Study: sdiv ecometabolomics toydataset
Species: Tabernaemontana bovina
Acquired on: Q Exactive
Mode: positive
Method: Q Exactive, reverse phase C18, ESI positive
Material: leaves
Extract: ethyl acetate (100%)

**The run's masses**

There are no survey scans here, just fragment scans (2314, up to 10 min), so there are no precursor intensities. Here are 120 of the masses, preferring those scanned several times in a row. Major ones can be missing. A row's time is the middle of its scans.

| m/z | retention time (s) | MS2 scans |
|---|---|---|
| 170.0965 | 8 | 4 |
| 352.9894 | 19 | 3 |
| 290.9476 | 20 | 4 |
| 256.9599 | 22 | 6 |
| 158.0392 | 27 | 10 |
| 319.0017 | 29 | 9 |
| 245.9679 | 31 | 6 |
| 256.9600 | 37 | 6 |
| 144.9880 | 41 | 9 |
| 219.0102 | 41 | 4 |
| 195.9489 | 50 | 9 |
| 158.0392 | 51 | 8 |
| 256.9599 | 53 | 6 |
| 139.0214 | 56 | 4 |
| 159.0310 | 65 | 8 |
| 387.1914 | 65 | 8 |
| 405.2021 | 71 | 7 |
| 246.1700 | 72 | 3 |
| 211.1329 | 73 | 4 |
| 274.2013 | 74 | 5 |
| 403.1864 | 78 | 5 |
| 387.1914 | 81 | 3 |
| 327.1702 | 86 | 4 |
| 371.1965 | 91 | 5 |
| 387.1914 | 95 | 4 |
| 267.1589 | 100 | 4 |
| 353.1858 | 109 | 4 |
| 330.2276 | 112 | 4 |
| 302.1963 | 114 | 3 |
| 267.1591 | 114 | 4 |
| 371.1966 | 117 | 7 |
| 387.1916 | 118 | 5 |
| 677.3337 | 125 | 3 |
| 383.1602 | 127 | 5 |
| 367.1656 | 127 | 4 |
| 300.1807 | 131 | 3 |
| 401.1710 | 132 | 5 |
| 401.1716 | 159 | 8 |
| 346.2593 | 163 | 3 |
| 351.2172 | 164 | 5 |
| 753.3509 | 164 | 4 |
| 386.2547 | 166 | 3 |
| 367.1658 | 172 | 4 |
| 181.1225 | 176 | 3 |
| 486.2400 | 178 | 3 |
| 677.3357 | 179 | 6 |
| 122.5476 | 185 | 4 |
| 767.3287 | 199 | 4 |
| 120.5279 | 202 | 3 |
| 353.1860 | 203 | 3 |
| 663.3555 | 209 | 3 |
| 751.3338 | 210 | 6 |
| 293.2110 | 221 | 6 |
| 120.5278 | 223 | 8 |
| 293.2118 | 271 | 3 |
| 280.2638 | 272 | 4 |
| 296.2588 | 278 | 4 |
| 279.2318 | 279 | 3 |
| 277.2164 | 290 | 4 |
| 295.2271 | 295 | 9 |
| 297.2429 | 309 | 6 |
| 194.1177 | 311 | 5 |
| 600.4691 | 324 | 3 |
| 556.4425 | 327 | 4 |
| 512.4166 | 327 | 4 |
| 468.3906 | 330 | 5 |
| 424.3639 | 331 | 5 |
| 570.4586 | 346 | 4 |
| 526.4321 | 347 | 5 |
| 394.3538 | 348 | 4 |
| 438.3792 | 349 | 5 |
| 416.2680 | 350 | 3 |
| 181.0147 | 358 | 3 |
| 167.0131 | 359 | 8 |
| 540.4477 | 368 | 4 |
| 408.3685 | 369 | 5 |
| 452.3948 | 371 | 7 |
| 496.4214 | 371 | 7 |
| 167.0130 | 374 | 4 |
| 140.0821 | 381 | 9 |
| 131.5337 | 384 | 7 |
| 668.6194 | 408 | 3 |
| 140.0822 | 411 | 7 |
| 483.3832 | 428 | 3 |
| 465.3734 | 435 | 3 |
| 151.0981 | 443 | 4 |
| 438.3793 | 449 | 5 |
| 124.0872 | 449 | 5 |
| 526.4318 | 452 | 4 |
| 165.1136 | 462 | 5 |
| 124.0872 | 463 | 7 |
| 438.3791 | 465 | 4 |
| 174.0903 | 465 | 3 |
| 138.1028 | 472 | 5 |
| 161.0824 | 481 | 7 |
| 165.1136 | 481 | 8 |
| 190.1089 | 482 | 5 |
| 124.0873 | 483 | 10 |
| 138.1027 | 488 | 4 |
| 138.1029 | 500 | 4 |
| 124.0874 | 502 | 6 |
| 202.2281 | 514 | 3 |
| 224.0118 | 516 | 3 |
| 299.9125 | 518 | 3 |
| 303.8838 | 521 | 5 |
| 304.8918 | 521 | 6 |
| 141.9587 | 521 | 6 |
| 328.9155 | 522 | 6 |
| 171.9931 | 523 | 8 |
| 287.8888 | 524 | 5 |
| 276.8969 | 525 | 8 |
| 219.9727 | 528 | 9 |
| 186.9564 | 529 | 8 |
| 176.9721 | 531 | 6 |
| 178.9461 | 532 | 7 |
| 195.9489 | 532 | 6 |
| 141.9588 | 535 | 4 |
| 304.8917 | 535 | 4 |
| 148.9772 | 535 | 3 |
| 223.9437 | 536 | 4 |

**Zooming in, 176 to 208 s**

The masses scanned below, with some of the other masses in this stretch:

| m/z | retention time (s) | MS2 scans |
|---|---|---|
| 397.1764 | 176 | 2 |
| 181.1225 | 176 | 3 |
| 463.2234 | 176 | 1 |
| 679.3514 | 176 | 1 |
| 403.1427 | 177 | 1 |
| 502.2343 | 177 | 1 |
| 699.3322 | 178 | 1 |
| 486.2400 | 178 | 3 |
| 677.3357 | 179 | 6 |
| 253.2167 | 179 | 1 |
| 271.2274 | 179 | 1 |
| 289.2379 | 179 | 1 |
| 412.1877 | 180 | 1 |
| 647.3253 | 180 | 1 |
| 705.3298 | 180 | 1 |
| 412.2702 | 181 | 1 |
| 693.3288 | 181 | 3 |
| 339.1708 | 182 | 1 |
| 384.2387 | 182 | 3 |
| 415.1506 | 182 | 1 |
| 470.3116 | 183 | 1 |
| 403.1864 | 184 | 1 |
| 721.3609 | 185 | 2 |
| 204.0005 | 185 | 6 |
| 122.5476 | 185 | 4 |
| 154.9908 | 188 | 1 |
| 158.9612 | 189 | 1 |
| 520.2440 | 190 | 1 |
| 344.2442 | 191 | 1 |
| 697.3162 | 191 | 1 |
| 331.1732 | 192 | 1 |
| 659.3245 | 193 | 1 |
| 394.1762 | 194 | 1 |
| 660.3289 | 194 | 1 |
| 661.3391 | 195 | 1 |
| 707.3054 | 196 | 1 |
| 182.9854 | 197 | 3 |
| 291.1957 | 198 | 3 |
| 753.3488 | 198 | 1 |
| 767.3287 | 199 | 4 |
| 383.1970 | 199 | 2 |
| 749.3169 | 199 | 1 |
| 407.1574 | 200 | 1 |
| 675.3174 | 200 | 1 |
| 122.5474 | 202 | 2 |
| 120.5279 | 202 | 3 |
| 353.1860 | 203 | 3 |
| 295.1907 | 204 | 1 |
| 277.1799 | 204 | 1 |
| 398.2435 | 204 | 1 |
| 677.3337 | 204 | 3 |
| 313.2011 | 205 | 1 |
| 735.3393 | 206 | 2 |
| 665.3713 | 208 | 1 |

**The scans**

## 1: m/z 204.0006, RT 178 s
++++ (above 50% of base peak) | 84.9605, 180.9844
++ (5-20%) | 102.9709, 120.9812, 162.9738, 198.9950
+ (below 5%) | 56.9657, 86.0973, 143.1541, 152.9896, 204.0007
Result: Likely inorganic or metal-containing ion.

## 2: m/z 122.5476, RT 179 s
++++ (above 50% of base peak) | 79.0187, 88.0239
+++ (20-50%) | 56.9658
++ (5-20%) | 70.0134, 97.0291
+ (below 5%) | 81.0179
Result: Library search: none. Formula: undetermined.

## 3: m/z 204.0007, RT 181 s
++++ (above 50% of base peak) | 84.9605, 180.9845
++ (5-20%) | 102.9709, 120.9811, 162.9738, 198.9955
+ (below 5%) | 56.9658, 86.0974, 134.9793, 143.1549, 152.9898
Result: Likely inorganic or metal-containing ion.

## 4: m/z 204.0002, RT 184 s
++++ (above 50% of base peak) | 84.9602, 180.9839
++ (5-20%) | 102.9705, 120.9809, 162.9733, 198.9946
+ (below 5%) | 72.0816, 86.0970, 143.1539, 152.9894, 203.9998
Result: Likely inorganic or metal-containing ion.

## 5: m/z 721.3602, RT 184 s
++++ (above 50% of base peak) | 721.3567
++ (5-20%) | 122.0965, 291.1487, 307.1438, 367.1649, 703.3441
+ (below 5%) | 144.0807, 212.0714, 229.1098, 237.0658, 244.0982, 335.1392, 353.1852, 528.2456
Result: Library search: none. Formula: undetermined. Low-mass fragments fit 144.0807 C10H10N+, 122.0965 C8H12N+.

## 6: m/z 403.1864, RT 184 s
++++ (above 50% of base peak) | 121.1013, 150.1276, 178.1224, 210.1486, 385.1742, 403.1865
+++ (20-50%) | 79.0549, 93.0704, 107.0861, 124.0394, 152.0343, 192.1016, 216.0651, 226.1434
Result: Best ion formula, uncertain: C21H27N2O6+.
Peak formulas, by exact mass:
- m/z 403.1865 C21H27N2O6+ precursor
- m/z 226.1434 C12H20NO3+ loss of C9H7NO3
- m/z 216.0651 C12H10NO3+ loss of C9H17NO3
- m/z 210.1486 C12H20NO2+ loss of C9H7NO4
- m/z 192.1016 C11H14NO2+
- m/z 178.1224 C11H16NO+
- m/z 152.0343 C7H6NO3+
- m/z 150.1276 C10H16N+
- m/z 124.0394 C6H6NO2+
- m/z 121.1013 C9H13+
- m/z 107.0861 C8H11+
- m/z 93.0704 C7H9+
- m/z 79.0549 C6H7+

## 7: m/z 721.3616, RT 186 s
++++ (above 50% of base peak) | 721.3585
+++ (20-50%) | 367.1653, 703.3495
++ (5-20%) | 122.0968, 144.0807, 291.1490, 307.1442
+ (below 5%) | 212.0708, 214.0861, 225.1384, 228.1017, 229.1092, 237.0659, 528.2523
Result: Ion C42H49N4O7+, likely [M+H]+ of C42H48N4O7; structure open.
Peak formulas, by exact mass:
- m/z 721.3585 C42H49N4O7+ precursor
- m/z 703.3495 C42H47N4O6+ loss of H2O
- m/z 367.1653 C21H23N2O4+
- m/z 307.1442 C19H19N2O2+
- m/z 291.1490 C19H19N2O+
- m/z 237.0659 C14H9N2O2+
- m/z 229.1092 C12H13N4O+
- m/z 228.1017 C14H14NO2+
- m/z 225.1384 C15H17N2+
- m/z 214.0861 C13H12NO2+
- m/z 212.0708 C13H10NO2+
- m/z 144.0807 C10H10N+
- m/z 122.0968 C8H12N+

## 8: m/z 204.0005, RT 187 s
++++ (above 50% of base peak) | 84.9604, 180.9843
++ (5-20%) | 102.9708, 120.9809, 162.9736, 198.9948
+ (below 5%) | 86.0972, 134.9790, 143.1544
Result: Likely inorganic or metal-containing ion.

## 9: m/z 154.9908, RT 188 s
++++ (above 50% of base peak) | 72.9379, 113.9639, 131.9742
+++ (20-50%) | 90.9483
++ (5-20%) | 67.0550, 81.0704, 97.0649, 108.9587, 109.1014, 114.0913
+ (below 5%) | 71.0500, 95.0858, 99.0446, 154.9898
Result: Likely inorganic or metal-containing ion.

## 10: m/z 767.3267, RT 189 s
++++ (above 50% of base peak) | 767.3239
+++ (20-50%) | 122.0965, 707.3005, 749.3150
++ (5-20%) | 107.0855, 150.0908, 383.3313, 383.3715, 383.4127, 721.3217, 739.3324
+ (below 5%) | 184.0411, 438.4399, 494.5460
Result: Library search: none. Formula: undetermined. Mass differences fit H2O to 749.3150, CO to 739.3324, CH2O2 to 721.3217. Low-mass fragments fit 122.0965 C8H12N+, 107.0855 C8H11+.

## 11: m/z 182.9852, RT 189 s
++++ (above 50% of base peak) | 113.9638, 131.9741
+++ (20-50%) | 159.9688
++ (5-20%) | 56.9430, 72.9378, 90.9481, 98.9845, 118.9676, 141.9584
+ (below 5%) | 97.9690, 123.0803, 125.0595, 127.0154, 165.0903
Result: Likely inorganic or metal-containing ion.

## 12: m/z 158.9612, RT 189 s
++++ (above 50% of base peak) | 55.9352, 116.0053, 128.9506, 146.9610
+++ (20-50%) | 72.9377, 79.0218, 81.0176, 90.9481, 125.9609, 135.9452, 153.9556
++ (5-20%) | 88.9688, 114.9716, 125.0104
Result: Likely inorganic or metal-containing ion.

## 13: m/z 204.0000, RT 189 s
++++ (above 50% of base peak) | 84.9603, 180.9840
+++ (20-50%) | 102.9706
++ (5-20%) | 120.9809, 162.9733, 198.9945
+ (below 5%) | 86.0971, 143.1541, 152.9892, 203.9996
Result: Likely inorganic or metal-containing ion.

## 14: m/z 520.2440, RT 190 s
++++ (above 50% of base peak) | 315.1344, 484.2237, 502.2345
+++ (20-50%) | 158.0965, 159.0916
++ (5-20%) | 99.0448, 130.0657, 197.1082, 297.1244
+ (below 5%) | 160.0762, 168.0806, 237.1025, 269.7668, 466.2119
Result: Best ion formula, uncertain: C29H34N3O6+.
Peak formulas, by exact mass:
- m/z 502.2345 C29H32N3O5+ loss of H2O
- m/z 484.2237 C29H30N3O4+ loss of 2 H2O
- m/z 315.1344 C17H19N2O4+
- m/z 297.1244 C17H17N2O3+
- m/z 197.1082 C13H13N2+
- m/z 159.0916 C10H11N2+
- m/z 158.0965 C11H12N+
- m/z 130.0657 C9H8N+
- m/z 99.0448 C5H7O2+

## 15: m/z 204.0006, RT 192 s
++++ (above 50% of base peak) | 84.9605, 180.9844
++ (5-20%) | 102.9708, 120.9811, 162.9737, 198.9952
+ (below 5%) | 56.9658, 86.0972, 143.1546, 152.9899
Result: Likely inorganic or metal-containing ion.

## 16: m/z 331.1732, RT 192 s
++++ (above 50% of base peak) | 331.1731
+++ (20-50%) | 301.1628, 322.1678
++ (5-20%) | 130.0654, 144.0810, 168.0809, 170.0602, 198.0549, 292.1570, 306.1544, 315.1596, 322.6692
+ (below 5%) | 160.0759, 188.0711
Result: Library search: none. Formula: undetermined. Mass differences fit CH2O to 301.1628. Low-mass fragments fit 144.0810 C10H10N+, 130.0654 C9H8N+.

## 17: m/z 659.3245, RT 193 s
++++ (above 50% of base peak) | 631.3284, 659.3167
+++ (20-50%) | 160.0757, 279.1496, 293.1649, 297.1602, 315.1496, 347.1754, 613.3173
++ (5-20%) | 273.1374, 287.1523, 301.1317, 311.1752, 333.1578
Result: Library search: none. Formula candidates: C27H51N2O16+ 0.22.

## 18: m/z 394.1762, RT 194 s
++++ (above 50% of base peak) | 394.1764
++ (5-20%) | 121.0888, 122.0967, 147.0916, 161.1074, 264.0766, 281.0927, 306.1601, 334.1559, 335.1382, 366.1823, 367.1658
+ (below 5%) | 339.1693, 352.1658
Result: Best ion formula, uncertain: C22H24N3O4+.
Peak formulas, by exact mass:
- m/z 394.1764 C22H24N3O4+ precursor
- m/z 367.1658 C21H23N2O4+ loss of HCN
- m/z 366.1823 C21H24N3O3+ loss of CO
- m/z 352.1658 C20H22N3O3+ loss of C2H2O
- m/z 335.1382 C20H19N2O3+ loss of C2H5NO
- m/z 334.1559 C20H20N3O2+ loss of C2H4O2
- m/z 306.1601 C19H20N3O+ loss of C3H4O3
- m/z 281.0927 C16H13N2O3+ loss of C6H11NO
- m/z 264.0766 C15H10N3O2+ loss of C7H14O2
- m/z 161.1074 C10H13N2+
- m/z 147.0916 C9H11N2+
- m/z 122.0967 C8H12N+
- m/z 121.0888 C8H11N+•

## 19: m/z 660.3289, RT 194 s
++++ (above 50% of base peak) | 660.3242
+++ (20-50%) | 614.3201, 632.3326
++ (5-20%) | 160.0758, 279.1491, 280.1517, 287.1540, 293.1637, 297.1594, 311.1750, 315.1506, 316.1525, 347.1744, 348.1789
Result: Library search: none. Formula: undetermined.

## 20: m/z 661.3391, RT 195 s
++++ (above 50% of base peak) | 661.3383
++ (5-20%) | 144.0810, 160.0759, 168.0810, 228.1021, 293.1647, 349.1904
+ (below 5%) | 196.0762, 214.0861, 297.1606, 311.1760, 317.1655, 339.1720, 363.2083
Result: Ion C40H45N4O5+, likely [M+H]+ of C40H44N4O5; structure open.
Peak formulas, by exact mass:
- m/z 661.3383 C40H45N4O5+ precursor
- m/z 363.2083 C23H27N2O2+
- m/z 349.1904 C22H25N2O2+
- m/z 339.1720 C20H23N2O3+
- m/z 317.1655 C21H21N2O+
- m/z 311.1760 C19H23N2O2+
- m/z 297.1606 C18H21N2O2+
- m/z 293.1647 C19H21N2O+
- m/z 228.1021 C14H14NO2+
- m/z 214.0861 C13H12NO2+
- m/z 196.0762 C13H10NO+
- m/z 168.0810 C12H10N+
- m/z 160.0759 C10H10NO+
- m/z 144.0810 C10H10N+

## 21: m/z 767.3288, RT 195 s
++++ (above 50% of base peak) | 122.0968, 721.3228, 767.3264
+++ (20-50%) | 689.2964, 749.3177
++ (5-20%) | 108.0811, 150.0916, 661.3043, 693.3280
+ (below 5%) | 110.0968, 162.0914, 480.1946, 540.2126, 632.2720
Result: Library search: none. Formula: undetermined. Mass differences fit H2O to 749.3177, CH2O2 to 721.3228, C2H2O3 to 693.3280. Low-mass fragments fit 122.0968 C8H12N+, 108.0811 C7H10N+.

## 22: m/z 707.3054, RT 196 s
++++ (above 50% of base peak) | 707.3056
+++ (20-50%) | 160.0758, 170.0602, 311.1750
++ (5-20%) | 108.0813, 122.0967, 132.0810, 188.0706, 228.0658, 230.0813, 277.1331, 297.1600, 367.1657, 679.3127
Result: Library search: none. Formula: undetermined. Mass differences fit CO to 679.3127. Low-mass fragments fit 132.0810 C9H10N+, 122.0967 C8H12N+, 108.0813 C7H10N+.

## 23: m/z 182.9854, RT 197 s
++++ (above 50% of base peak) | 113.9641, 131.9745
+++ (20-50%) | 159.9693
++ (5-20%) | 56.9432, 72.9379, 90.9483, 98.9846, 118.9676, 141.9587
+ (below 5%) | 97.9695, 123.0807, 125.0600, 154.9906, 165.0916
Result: Likely inorganic or metal-containing ion.

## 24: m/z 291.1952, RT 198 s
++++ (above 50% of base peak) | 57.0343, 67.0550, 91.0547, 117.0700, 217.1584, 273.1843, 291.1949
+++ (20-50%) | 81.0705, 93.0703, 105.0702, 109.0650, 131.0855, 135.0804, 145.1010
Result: Composition C18H27O3+; not identified further.
Peak formulas, by exact mass:
- m/z 291.1949 C18H27O3+ precursor
- m/z 273.1843 C18H25O2+ loss of H2O
- m/z 217.1584 C15H21O+ loss of C3H6O2
- m/z 145.1010 C11H13+ loss of C7H14O3
- m/z 135.0804 C9H11O+ loss of C9H16O2
- m/z 131.0855 C10H11+ loss of C8H16O3
- m/z 117.0700 C9H9+ loss of C9H18O3
- m/z 109.0650 C7H9O+ loss of C11H18O2
- m/z 105.0702 C8H9+ loss of C10H18O3
- m/z 93.0703 C7H9+ loss of C11H18O3
- m/z 91.0547 C7H7+
- m/z 81.0705 C6H9+
- m/z 67.0550 C5H7+
- m/z 57.0343 C3H5O+

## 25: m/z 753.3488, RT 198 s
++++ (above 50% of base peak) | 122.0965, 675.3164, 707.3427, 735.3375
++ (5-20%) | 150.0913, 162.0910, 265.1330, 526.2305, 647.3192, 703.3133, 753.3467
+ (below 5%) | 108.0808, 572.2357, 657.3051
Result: Best ion formula, uncertain: C42H49N4O9+.
Peak formulas, by exact mass:
- m/z 753.3467 C42H49N4O9+ precursor
- m/z 735.3375 C42H47N4O8+ loss of H2O
- m/z 707.3427 C41H47N4O7+ loss of CH2O2
- m/z 703.3133 C41H43N4O7+
- m/z 657.3051 C39H45O9+ loss of C3H4N4
- m/z 265.1330 C17H17N2O+
- m/z 162.0910 C10H12NO+
- m/z 150.0913 C9H12NO+
- m/z 122.0965 C8H12N+
- m/z 108.0808 C7H10N+
Chance of each structure for C42H48N4O9 [M+H]+:
- CCC1=CC2CN(C1)Cc1c([nH]c3ccccc13)C(C(=O)O)(c1cc3c(cc1O)N(C)C1C(O)(C(=O)OC)C(OC(=O)O)C4(CC)C=CCN5CCC31C54)C2, p=0.05
- COC(=O)N1c2cc(N3c4ccccc4C45CCN6CC=CC7(CCC(C(=O)OC)(C7)C34O)C65)ccc2C23CCNCC(O)C(O)C4CCC12C(C4)C(=O)O3 (in silico), p=0.04
- COC(=O)N1c2cc(N3c4ccccc4C45CCN6CC(O)C(O)C7(CCC(C(=O)OC)(C7)C34O)C65)ccc2C23CCNCC=CC4CCC12C(C4)C(=O)O3 (in silico), p=0.03
- other, p=0.88

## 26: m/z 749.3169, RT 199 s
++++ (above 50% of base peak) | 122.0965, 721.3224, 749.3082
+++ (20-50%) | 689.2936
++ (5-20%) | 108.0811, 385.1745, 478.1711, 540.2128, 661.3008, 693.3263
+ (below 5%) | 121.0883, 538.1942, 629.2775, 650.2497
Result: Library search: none. Formula candidates: C33H53N2O15S+ 0.10; C36H49N2O15+ 0.10. Mass differences fit CO to 721.3224. Low-mass fragments fit 122.0965 C8H12N+, 108.0811 C7H10N+.

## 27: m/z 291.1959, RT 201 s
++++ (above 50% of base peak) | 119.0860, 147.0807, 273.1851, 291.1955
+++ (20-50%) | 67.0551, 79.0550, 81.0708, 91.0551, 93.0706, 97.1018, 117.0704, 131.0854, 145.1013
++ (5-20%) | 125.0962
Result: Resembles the [M+H-2H2O]+ spectrum of FA 18:2;O3 (m/z 293.2111); the precursor differs by -H2. That gives C18H27O3+. Treat the relationship as a lead only.
Peak formulas, by exact mass:
- m/z 291.1955 C18H27O3+ precursor
- m/z 273.1851 C18H25O2+ loss of H2O
- m/z 147.0807 C10H11O+ loss of C8H16O2
- m/z 145.1013 C11H13+ loss of C7H14O3
- m/z 131.0854 C10H11+ loss of C8H16O3
- m/z 125.0962 C8H13O+ loss of C10H14O2
- m/z 119.0860 C9H11+ loss of C9H16O3
- m/z 117.0704 C9H9+ loss of C9H18O3
- m/z 97.1018 C7H13+ loss of C11H14O3
- m/z 93.0706 C7H9+ loss of C11H18O3
- m/z 91.0551 C7H7+
- m/z 81.0708 C6H9+
- m/z 79.0550 C6H7+
- m/z 67.0551 C5H7+

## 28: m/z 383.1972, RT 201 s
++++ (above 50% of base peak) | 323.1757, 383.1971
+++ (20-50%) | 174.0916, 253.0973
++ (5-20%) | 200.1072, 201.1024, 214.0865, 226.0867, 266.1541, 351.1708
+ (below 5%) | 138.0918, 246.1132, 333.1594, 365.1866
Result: Composition C22H27N2O4+; not identified further.
Peak formulas, by exact mass:
- m/z 383.1971 C22H27N2O4+ precursor
- m/z 365.1866 C22H25N2O3+ loss of H2O
- m/z 351.1708 C21H23N2O3+ loss of CH4O
- m/z 333.1594 C21H21N2O2+
- m/z 323.1757 C20H23N2O2+ loss of C2H4O2
- m/z 266.1541 C18H20NO+ loss of C4H7NO3
- m/z 253.0973 C15H13N2O2+ loss of C7H14O2
- m/z 246.1132 C14H16NO3+ loss of C8H11NO
- m/z 226.0867 C14H12NO2+ loss of C8H15NO2
- m/z 214.0865 C13H12NO2+ loss of C9H15NO2
- m/z 201.1024 C12H13N2O+ loss of C10H14O3
- m/z 200.1072 C13H14NO+ loss of C9H13NO3
- m/z 174.0916 C11H12NO+
- m/z 138.0918 C8H12NO+

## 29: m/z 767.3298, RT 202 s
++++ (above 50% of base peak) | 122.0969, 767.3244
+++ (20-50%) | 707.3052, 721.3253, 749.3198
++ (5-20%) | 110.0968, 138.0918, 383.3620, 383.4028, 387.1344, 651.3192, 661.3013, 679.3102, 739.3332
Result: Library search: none. Formula: undetermined. Mass differences fit H2O to 749.3198, CH2O2 to 721.3253. Low-mass fragments fit 122.0969 C8H12N+, 110.0968 C7H12N+.

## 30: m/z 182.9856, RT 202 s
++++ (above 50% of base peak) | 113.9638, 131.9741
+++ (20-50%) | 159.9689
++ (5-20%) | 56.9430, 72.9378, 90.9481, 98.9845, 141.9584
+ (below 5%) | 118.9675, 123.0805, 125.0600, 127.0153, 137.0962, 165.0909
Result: Likely inorganic or metal-containing ion.

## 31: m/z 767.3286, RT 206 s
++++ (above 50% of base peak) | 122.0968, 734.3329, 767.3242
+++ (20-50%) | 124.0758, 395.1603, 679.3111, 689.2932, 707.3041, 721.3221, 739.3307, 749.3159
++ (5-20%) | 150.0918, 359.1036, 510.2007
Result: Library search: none. Formula: undetermined. Mass differences fit CH2O2 to 721.3221. Low-mass fragments fit 122.0968 C8H12N+.

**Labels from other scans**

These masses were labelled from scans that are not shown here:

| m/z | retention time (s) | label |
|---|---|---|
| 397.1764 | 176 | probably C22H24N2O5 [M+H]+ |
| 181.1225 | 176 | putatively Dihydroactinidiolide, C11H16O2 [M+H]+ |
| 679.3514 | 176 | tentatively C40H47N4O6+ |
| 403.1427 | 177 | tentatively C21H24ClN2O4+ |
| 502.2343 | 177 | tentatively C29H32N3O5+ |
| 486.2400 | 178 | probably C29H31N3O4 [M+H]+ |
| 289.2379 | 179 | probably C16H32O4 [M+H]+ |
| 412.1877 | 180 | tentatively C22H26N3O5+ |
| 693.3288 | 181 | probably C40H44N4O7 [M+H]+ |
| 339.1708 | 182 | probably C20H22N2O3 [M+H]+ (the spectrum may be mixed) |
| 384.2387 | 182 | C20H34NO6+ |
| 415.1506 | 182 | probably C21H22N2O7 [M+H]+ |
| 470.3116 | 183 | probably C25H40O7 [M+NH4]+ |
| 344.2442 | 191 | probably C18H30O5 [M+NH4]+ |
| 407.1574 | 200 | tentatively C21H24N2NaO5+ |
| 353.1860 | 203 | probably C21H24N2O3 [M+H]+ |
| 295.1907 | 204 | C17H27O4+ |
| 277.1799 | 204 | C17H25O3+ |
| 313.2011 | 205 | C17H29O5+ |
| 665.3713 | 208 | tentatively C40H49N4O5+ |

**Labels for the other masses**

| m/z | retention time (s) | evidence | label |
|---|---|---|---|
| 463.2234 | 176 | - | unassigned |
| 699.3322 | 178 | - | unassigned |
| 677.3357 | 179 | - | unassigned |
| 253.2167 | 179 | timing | probably [M+H-2H2O]+ of the molecule that gives 289.2379 (C16H32O4) |
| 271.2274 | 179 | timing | probably [M+H-H2O]+ of the molecule that gives 289.2379 (C16H32O4) |
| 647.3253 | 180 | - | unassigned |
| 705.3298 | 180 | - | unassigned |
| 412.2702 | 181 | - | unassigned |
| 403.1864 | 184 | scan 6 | tentatively C21H27N2O6+ |
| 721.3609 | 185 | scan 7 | probably C42H48N4O7 [M+H]+ |
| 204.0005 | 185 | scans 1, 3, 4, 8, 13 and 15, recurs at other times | probably an inorganic or metal-containing ion (perhaps background, or a peak's tail) |
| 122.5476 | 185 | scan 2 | unassigned |
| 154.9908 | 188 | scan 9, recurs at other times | probably an inorganic or metal-containing ion (perhaps background, or a peak's tail) |
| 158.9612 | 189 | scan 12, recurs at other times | probably an inorganic or metal-containing ion (perhaps background, or a peak's tail) |
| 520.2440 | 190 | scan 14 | tentatively C29H34N3O6+ |
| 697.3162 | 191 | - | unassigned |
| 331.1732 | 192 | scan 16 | unassigned |
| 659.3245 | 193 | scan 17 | unassigned |
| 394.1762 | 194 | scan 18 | tentatively C22H24N3O4+ |
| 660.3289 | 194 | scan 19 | unassigned |
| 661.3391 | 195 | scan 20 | probably C40H44N4O5 [M+H]+ |
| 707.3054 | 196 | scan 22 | unassigned |
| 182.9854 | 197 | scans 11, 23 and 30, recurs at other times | probably an inorganic or metal-containing ion (perhaps background, or a peak's tail) |
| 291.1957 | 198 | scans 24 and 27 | C18H27O3+ |
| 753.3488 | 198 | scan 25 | tentatively C42H49N4O9+ |
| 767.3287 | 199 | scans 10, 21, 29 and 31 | unassigned |
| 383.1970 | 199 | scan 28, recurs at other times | C22H27N2O4+ (perhaps background, or a peak's tail) |
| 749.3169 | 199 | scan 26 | unassigned |
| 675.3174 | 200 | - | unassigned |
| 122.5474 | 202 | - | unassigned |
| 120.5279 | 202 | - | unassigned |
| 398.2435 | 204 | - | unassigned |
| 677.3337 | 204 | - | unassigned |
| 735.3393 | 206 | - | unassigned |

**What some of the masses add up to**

- At 179 s, 3 masses probably come from one molecule, C16H32O4: 289.2379 [M+H]+, 271.2274 [M+H-H2O]+ and 253.2167 [M+H-2H2O]+.